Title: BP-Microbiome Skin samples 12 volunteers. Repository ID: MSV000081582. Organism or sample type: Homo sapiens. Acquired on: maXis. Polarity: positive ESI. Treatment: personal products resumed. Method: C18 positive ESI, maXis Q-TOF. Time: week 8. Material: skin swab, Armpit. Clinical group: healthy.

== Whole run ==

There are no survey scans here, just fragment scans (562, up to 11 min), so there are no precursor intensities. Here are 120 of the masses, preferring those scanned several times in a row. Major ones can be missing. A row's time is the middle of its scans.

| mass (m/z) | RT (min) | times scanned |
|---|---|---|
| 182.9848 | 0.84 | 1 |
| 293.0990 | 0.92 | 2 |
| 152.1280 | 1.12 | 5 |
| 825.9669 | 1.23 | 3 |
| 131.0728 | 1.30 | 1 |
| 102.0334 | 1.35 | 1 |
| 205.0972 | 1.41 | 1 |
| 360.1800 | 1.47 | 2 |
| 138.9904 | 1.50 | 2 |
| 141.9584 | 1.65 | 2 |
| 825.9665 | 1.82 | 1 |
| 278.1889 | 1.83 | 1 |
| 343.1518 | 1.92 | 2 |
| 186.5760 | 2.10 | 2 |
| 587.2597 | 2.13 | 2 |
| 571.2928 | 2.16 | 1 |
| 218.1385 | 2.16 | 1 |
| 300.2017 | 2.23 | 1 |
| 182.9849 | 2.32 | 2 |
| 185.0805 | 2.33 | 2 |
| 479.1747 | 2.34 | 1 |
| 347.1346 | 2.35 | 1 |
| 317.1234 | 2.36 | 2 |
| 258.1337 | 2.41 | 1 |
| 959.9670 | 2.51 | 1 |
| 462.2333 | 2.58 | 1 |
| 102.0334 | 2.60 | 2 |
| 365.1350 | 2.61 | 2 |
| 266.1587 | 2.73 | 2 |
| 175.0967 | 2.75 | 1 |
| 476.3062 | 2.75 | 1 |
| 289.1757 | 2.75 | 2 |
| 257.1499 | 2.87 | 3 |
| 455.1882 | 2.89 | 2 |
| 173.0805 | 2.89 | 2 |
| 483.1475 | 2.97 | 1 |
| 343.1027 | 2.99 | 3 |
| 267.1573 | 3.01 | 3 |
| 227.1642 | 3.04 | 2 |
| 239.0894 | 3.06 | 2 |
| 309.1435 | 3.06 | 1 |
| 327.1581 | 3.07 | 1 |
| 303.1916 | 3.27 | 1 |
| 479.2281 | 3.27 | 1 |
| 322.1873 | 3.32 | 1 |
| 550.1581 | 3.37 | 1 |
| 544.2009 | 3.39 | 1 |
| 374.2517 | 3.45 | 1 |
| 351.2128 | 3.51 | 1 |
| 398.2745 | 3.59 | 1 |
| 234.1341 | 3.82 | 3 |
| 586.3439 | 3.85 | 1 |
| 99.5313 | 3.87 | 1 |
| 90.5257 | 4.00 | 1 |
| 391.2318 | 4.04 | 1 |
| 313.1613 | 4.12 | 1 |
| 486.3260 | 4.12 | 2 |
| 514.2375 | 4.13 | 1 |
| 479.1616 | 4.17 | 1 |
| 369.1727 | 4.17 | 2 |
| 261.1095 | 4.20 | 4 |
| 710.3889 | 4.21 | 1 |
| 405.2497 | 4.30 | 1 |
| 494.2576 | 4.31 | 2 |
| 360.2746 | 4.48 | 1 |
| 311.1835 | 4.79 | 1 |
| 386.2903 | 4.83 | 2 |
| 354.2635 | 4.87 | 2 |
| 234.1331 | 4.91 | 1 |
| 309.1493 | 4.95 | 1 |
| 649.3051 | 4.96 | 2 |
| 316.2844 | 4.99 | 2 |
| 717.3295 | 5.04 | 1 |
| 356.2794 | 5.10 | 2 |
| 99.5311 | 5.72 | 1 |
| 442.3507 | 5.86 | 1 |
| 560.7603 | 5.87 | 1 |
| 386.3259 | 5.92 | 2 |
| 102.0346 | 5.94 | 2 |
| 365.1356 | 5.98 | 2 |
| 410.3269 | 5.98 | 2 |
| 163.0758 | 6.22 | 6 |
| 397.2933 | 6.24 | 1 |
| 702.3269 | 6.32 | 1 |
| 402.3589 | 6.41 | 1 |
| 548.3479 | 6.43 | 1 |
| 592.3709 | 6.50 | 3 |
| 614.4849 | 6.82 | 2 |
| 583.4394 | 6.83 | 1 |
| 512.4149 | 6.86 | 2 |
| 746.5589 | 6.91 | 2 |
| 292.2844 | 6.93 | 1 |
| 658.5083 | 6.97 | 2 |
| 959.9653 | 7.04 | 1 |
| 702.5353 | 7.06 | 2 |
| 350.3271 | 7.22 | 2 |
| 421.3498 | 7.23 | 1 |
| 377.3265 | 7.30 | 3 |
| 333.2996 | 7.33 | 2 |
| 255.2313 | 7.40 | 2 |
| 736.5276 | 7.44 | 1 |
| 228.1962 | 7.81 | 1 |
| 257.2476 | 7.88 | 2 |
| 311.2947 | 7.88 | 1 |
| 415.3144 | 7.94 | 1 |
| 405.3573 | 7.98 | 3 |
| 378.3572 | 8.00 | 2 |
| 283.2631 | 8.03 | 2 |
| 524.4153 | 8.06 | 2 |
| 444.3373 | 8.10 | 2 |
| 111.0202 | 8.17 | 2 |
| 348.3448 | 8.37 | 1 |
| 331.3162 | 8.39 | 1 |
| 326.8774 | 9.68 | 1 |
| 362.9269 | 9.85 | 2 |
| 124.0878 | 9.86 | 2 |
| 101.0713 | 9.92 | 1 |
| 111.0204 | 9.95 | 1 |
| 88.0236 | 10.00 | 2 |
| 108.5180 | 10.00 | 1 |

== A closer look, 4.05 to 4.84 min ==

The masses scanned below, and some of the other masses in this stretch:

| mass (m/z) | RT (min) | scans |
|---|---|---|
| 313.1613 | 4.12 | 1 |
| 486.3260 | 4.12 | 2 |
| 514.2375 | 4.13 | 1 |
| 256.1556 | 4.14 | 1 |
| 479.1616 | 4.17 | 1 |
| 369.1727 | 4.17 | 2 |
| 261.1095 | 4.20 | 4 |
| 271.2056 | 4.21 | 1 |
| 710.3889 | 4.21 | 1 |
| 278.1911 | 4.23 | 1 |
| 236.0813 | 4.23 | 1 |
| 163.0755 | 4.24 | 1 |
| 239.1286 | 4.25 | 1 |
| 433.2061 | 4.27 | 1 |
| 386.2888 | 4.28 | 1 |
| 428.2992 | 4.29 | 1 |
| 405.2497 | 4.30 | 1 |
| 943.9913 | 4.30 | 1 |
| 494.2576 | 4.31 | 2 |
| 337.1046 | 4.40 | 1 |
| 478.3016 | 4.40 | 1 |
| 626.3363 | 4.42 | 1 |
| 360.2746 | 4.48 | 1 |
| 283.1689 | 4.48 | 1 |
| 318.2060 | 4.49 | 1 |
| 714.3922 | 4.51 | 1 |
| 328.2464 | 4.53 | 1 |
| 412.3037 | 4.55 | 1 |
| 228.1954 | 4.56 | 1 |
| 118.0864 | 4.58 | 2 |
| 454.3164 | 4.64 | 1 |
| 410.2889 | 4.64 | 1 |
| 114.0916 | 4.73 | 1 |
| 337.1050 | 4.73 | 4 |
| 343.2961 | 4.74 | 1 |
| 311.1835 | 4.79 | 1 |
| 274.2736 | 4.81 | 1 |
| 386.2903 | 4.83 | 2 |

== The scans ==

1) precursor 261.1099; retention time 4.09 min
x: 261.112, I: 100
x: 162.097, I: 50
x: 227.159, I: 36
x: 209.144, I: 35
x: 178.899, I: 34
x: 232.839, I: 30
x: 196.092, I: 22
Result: Tentative composition C13H18NaO4+. This scan alone may not settle the call. Much of the strong signal is not assigned to this ion.

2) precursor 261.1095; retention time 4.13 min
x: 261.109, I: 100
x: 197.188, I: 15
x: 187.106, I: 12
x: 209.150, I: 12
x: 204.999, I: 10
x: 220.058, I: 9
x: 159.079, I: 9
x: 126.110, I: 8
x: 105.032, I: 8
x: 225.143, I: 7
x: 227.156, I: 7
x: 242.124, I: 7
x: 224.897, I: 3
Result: Tentative composition C13H18NaO4+. This scan alone may not settle the call.

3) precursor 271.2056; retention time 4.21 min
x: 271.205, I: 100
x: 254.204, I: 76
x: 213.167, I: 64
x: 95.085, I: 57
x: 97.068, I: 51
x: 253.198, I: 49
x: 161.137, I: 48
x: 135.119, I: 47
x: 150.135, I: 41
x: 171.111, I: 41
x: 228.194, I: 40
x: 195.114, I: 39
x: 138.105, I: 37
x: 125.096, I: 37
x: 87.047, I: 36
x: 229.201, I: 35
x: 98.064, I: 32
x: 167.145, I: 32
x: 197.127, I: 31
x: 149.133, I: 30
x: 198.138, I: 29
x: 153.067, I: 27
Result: Tentative composition C19H27O+. May be an in-source fragment. Much of the strong signal is not assigned to this ion.

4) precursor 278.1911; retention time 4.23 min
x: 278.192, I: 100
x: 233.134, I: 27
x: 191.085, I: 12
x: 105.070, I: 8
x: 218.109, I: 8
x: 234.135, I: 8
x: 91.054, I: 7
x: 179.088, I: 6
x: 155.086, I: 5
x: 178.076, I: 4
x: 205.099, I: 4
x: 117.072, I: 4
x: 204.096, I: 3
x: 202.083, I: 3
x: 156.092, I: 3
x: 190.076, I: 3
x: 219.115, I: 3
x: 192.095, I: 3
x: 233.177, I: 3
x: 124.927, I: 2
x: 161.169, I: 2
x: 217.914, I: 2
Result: Ion formula C20H24N+; adduct and structure open. Class: Dibenzocycloheptenes.
Peak assignments: m/z 91.054 C7H7+; m/z 105.070 C8H9+; m/z 155.086 C12H11+; m/z 191.085 C15H11+; m/z 205.099 C16H13+; m/z 233.134 C18H17+; m/z 278.192 C20H24N+ (precursor)

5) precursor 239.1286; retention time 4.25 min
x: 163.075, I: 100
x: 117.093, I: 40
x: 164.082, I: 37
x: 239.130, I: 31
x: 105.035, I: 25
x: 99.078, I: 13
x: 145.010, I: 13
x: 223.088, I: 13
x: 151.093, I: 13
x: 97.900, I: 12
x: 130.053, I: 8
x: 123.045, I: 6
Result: Likely formula C13H18O4 ([M+H]+, ion C13H19O4+). This scan alone may not settle the call.
Structure candidates for C13H18O4 [M+H]+, most likely first: 1-(2-hydroxypropoxy)propan-2-yl benzoate, CC(O)COCC(C)OC(=O)c1ccccc1: 0.37; 1-(1-hydroxypropan-2-yloxy)propan-2-yl benzoate, CC(CO)OCC(C)OC(=O)c1ccccc1: 0.08; something else: 0.55
Peak assignments: m/z 105.035 C7H5O+; m/z 123.045 C7H7O2+; m/z 163.075 C10H11O2+

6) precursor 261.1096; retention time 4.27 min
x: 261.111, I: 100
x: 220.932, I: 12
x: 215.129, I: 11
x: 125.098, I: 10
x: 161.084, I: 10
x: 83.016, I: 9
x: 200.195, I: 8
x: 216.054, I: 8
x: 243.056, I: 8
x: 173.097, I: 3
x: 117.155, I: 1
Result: Appears at about the same time as scan 5, and the two masses fit one molecule, C13H18O4, as [M+H]+ there and [M+Na]+ here. That would make the ion C13H18NaO4+.

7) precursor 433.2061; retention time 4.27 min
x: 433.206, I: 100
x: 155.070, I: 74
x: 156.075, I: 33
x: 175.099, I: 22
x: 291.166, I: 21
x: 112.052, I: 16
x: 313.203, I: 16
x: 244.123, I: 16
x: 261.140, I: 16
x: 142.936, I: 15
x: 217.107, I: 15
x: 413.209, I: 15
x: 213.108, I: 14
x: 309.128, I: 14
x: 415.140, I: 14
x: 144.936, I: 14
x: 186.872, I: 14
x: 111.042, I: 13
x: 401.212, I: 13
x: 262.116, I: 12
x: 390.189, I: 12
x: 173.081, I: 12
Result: Ion formula C20H33O10+; adduct and structure open. This scan alone may not settle the call. Much of the strong signal is not assigned to this ion.

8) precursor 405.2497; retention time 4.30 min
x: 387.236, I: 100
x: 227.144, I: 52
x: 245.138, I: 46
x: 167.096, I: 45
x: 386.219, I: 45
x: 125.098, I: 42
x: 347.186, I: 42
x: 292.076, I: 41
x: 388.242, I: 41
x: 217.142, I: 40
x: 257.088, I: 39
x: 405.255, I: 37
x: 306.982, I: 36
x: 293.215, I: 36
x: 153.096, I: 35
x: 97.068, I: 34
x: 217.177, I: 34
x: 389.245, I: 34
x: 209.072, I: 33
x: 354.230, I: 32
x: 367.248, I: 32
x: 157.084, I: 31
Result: Ion formula C20H37O8+; adduct and structure open. This scan alone may not settle the call. Much of the strong signal is not assigned to this ion.

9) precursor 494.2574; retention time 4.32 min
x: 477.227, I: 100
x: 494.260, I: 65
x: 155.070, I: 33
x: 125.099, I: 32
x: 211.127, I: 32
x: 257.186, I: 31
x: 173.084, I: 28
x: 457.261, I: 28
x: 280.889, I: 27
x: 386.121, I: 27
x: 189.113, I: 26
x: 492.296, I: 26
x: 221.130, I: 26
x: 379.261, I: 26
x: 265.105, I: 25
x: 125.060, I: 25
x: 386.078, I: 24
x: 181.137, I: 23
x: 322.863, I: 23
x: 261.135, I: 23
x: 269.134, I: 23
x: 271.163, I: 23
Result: Neutral losses: NH3 to 477.227.

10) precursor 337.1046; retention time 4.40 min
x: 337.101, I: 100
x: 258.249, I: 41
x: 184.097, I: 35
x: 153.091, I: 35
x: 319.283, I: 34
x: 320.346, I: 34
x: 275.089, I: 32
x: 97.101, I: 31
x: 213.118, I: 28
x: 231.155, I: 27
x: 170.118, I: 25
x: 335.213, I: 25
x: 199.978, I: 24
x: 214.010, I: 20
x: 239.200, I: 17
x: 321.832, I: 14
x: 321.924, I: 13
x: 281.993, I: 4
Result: Tentative composition C18H18NaO5+. This ion alone may not settle the call. Much of the strong signal is not assigned to this ion.

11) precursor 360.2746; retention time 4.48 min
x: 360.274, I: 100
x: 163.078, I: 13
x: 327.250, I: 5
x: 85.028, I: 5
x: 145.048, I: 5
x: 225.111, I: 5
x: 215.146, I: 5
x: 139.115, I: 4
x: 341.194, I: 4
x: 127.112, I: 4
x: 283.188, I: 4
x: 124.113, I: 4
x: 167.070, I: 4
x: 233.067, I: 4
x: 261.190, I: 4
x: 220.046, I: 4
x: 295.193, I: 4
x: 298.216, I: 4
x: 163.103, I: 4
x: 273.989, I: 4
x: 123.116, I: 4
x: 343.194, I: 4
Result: Tentative composition C19H38NO5+.

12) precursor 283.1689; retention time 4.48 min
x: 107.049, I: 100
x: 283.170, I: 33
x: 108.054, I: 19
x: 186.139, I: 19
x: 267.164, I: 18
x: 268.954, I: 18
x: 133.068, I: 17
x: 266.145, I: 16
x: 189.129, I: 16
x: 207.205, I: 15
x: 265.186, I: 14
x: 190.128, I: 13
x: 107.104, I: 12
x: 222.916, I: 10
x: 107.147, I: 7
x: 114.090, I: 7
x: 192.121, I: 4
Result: Tentative composition C19H23O2+. This scan alone may not settle the call.

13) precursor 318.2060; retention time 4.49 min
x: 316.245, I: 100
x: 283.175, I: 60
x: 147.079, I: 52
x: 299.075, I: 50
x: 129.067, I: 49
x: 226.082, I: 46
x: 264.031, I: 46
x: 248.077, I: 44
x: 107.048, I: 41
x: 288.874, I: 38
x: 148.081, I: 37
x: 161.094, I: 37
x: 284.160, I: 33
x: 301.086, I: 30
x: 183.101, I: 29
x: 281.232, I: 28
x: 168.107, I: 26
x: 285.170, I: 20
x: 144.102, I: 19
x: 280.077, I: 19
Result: Tentative composition C19H28NO3+. This scan alone may not settle the call. Much of the strong signal is not assigned to this ion.

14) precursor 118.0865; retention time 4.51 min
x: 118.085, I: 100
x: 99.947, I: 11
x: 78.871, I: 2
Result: Tentative composition C5H12NO2+. This scan alone may not settle the call.

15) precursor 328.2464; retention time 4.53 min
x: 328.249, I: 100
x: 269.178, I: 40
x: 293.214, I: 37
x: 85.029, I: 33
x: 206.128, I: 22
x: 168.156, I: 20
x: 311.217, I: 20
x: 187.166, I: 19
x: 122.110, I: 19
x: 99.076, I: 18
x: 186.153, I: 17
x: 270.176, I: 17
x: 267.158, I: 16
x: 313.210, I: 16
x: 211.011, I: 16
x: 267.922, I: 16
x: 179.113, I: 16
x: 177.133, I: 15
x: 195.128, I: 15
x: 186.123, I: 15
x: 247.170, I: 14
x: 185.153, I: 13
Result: Tentative composition C18H34NO4+. This scan alone may not settle the call. Much of the strong signal is not assigned to this ion.

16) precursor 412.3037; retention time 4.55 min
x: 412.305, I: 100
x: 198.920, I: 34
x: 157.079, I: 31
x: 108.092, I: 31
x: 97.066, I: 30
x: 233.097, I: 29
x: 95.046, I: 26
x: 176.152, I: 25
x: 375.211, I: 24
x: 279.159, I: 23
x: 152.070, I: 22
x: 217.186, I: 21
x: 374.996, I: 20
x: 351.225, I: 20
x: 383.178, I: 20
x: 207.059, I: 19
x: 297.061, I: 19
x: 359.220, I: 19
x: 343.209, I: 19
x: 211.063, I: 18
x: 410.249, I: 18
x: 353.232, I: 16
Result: Tentative composition C23H42NO5+. This scan alone may not settle the call. Much of the strong signal is not assigned to this ion.

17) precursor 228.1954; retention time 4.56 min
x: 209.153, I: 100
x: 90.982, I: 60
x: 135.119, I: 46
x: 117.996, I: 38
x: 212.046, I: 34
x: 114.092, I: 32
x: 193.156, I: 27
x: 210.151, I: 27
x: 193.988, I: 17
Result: Tentative composition C13H26NO2+. Much of the strong signal is not assigned to this ion.

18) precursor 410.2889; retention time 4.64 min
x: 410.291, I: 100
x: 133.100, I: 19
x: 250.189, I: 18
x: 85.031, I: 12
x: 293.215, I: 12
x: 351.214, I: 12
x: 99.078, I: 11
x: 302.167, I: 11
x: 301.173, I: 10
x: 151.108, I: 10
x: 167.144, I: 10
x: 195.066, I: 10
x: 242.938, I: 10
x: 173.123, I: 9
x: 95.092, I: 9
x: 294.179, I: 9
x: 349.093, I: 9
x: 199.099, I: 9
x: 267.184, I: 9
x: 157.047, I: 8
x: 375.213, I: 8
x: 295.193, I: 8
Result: Neutral losses: C3H9N to 351.214. Fragments with one fitting formula: 167.144 C11H19O+.

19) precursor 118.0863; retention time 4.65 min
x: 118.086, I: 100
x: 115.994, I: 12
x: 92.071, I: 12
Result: Tentative composition C5H12NO2+. This scan alone may not settle the call.

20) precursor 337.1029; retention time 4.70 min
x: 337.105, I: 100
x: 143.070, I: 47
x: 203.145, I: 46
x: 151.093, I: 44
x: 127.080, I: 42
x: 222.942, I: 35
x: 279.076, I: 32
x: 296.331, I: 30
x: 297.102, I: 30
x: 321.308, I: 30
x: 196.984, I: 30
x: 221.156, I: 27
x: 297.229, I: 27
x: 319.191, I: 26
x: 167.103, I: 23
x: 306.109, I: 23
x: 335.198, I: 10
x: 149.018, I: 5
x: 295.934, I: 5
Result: Tentative composition C18H18NaO5+. This ion alone may not settle the call. Much of the strong signal is not assigned to this ion.

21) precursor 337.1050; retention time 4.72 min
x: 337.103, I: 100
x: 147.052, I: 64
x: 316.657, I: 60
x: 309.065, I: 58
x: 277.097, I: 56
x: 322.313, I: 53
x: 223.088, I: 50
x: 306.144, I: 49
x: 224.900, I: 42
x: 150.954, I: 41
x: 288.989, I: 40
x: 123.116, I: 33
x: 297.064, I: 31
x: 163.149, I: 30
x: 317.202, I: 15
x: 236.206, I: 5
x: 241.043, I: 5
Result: Tentative composition C18H18NaO5+. This ion alone may not settle the call. Much of the strong signal is not assigned to this ion.

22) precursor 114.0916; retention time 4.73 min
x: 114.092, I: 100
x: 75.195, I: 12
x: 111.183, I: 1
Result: Tentative composition C6H12NO+. This scan alone may not settle the call.

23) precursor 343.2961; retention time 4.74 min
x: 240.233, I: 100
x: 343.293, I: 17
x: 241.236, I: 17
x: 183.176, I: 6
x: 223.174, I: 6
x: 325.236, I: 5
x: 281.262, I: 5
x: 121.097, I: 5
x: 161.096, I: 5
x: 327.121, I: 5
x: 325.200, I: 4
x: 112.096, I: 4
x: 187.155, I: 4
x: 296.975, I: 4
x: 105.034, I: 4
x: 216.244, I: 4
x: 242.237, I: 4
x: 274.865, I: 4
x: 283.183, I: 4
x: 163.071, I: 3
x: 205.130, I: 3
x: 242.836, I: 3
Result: Ion formula C19H39N2O3+; adduct and structure open. Class: Carboxylic acids and derivatives. This scan alone may not settle the call.
Peak assignments: m/z 121.097 C4H13N2O2+; m/z 161.096 C11H13O+; m/z 240.233 C15H30NO+; m/z 343.293 C19H39N2O3+ (precursor)

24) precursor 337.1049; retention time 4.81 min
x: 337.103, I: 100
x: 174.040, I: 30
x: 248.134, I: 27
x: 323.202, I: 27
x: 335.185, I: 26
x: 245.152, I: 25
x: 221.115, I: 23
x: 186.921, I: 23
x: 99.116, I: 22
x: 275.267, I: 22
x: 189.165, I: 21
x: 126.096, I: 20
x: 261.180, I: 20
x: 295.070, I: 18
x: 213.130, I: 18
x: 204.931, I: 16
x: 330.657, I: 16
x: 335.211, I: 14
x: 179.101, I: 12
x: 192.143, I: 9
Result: Tentative composition C18H18NaO5+. This ion alone may not settle the call. Much of the strong signal is not assigned to this ion.

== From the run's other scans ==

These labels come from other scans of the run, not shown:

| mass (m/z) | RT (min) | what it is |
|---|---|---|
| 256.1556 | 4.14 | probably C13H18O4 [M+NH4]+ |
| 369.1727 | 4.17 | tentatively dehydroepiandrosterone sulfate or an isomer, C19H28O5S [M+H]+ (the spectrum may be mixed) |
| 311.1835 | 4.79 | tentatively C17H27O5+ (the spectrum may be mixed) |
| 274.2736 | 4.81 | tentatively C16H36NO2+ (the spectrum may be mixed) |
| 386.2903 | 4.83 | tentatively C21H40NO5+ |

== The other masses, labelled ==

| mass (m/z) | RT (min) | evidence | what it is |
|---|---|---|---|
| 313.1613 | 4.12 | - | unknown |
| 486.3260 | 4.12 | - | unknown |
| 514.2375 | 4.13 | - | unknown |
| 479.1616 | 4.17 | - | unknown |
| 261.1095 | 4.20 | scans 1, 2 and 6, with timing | probably [M+Na]+ of the molecule that gives 239.1286 (C13H18O4) |
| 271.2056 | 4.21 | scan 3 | tentatively C19H27O+ (the spectrum may be mixed) |
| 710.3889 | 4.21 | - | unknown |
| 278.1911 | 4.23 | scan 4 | C20H24N+ |
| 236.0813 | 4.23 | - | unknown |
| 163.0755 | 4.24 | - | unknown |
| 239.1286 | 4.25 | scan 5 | probably C13H18O4 [M+H]+ |
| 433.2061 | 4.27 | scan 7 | probably C20H33O10+ (the spectrum may be mixed) |
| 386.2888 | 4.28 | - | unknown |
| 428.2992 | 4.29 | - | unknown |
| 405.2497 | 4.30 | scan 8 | probably C20H37O8+ (the spectrum may be mixed) |
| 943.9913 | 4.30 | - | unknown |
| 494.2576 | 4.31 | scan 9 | unknown |
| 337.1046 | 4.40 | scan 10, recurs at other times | tentatively C18H18NaO5+ (the spectrum may be mixed) (perhaps background, or a peak's tail) |
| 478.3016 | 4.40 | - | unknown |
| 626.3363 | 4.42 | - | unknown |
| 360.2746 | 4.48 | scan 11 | tentatively C19H38NO5+ |
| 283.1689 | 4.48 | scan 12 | tentatively C19H23O2+ |
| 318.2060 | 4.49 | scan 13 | tentatively C19H28NO3+ (the spectrum may be mixed) |
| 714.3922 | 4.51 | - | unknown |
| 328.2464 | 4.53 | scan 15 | tentatively C18H34NO4+ (the spectrum may be mixed) |
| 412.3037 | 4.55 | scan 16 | tentatively C23H42NO5+ (the spectrum may be mixed) |
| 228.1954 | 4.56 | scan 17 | tentatively C13H26NO2+ (the spectrum may be mixed) |
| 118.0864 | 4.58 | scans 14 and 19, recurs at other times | tentatively C5H12NO2+ (perhaps background, or a peak's tail) |
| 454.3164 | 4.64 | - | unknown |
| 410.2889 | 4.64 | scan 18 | unknown |
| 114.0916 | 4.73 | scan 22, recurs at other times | tentatively C6H12NO+ (perhaps background, or a peak's tail) |
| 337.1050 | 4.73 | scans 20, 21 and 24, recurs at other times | tentatively C18H18NaO5+ (the spectrum may be mixed) (perhaps background, or a peak's tail) |
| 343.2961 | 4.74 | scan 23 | probably C19H39N2O3+ |

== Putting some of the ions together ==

- At 4.25 min, 2 masses probably come from one molecule, C13H18O4: 239.1286 [M+H]+ and 261.1095 [M+Na]+.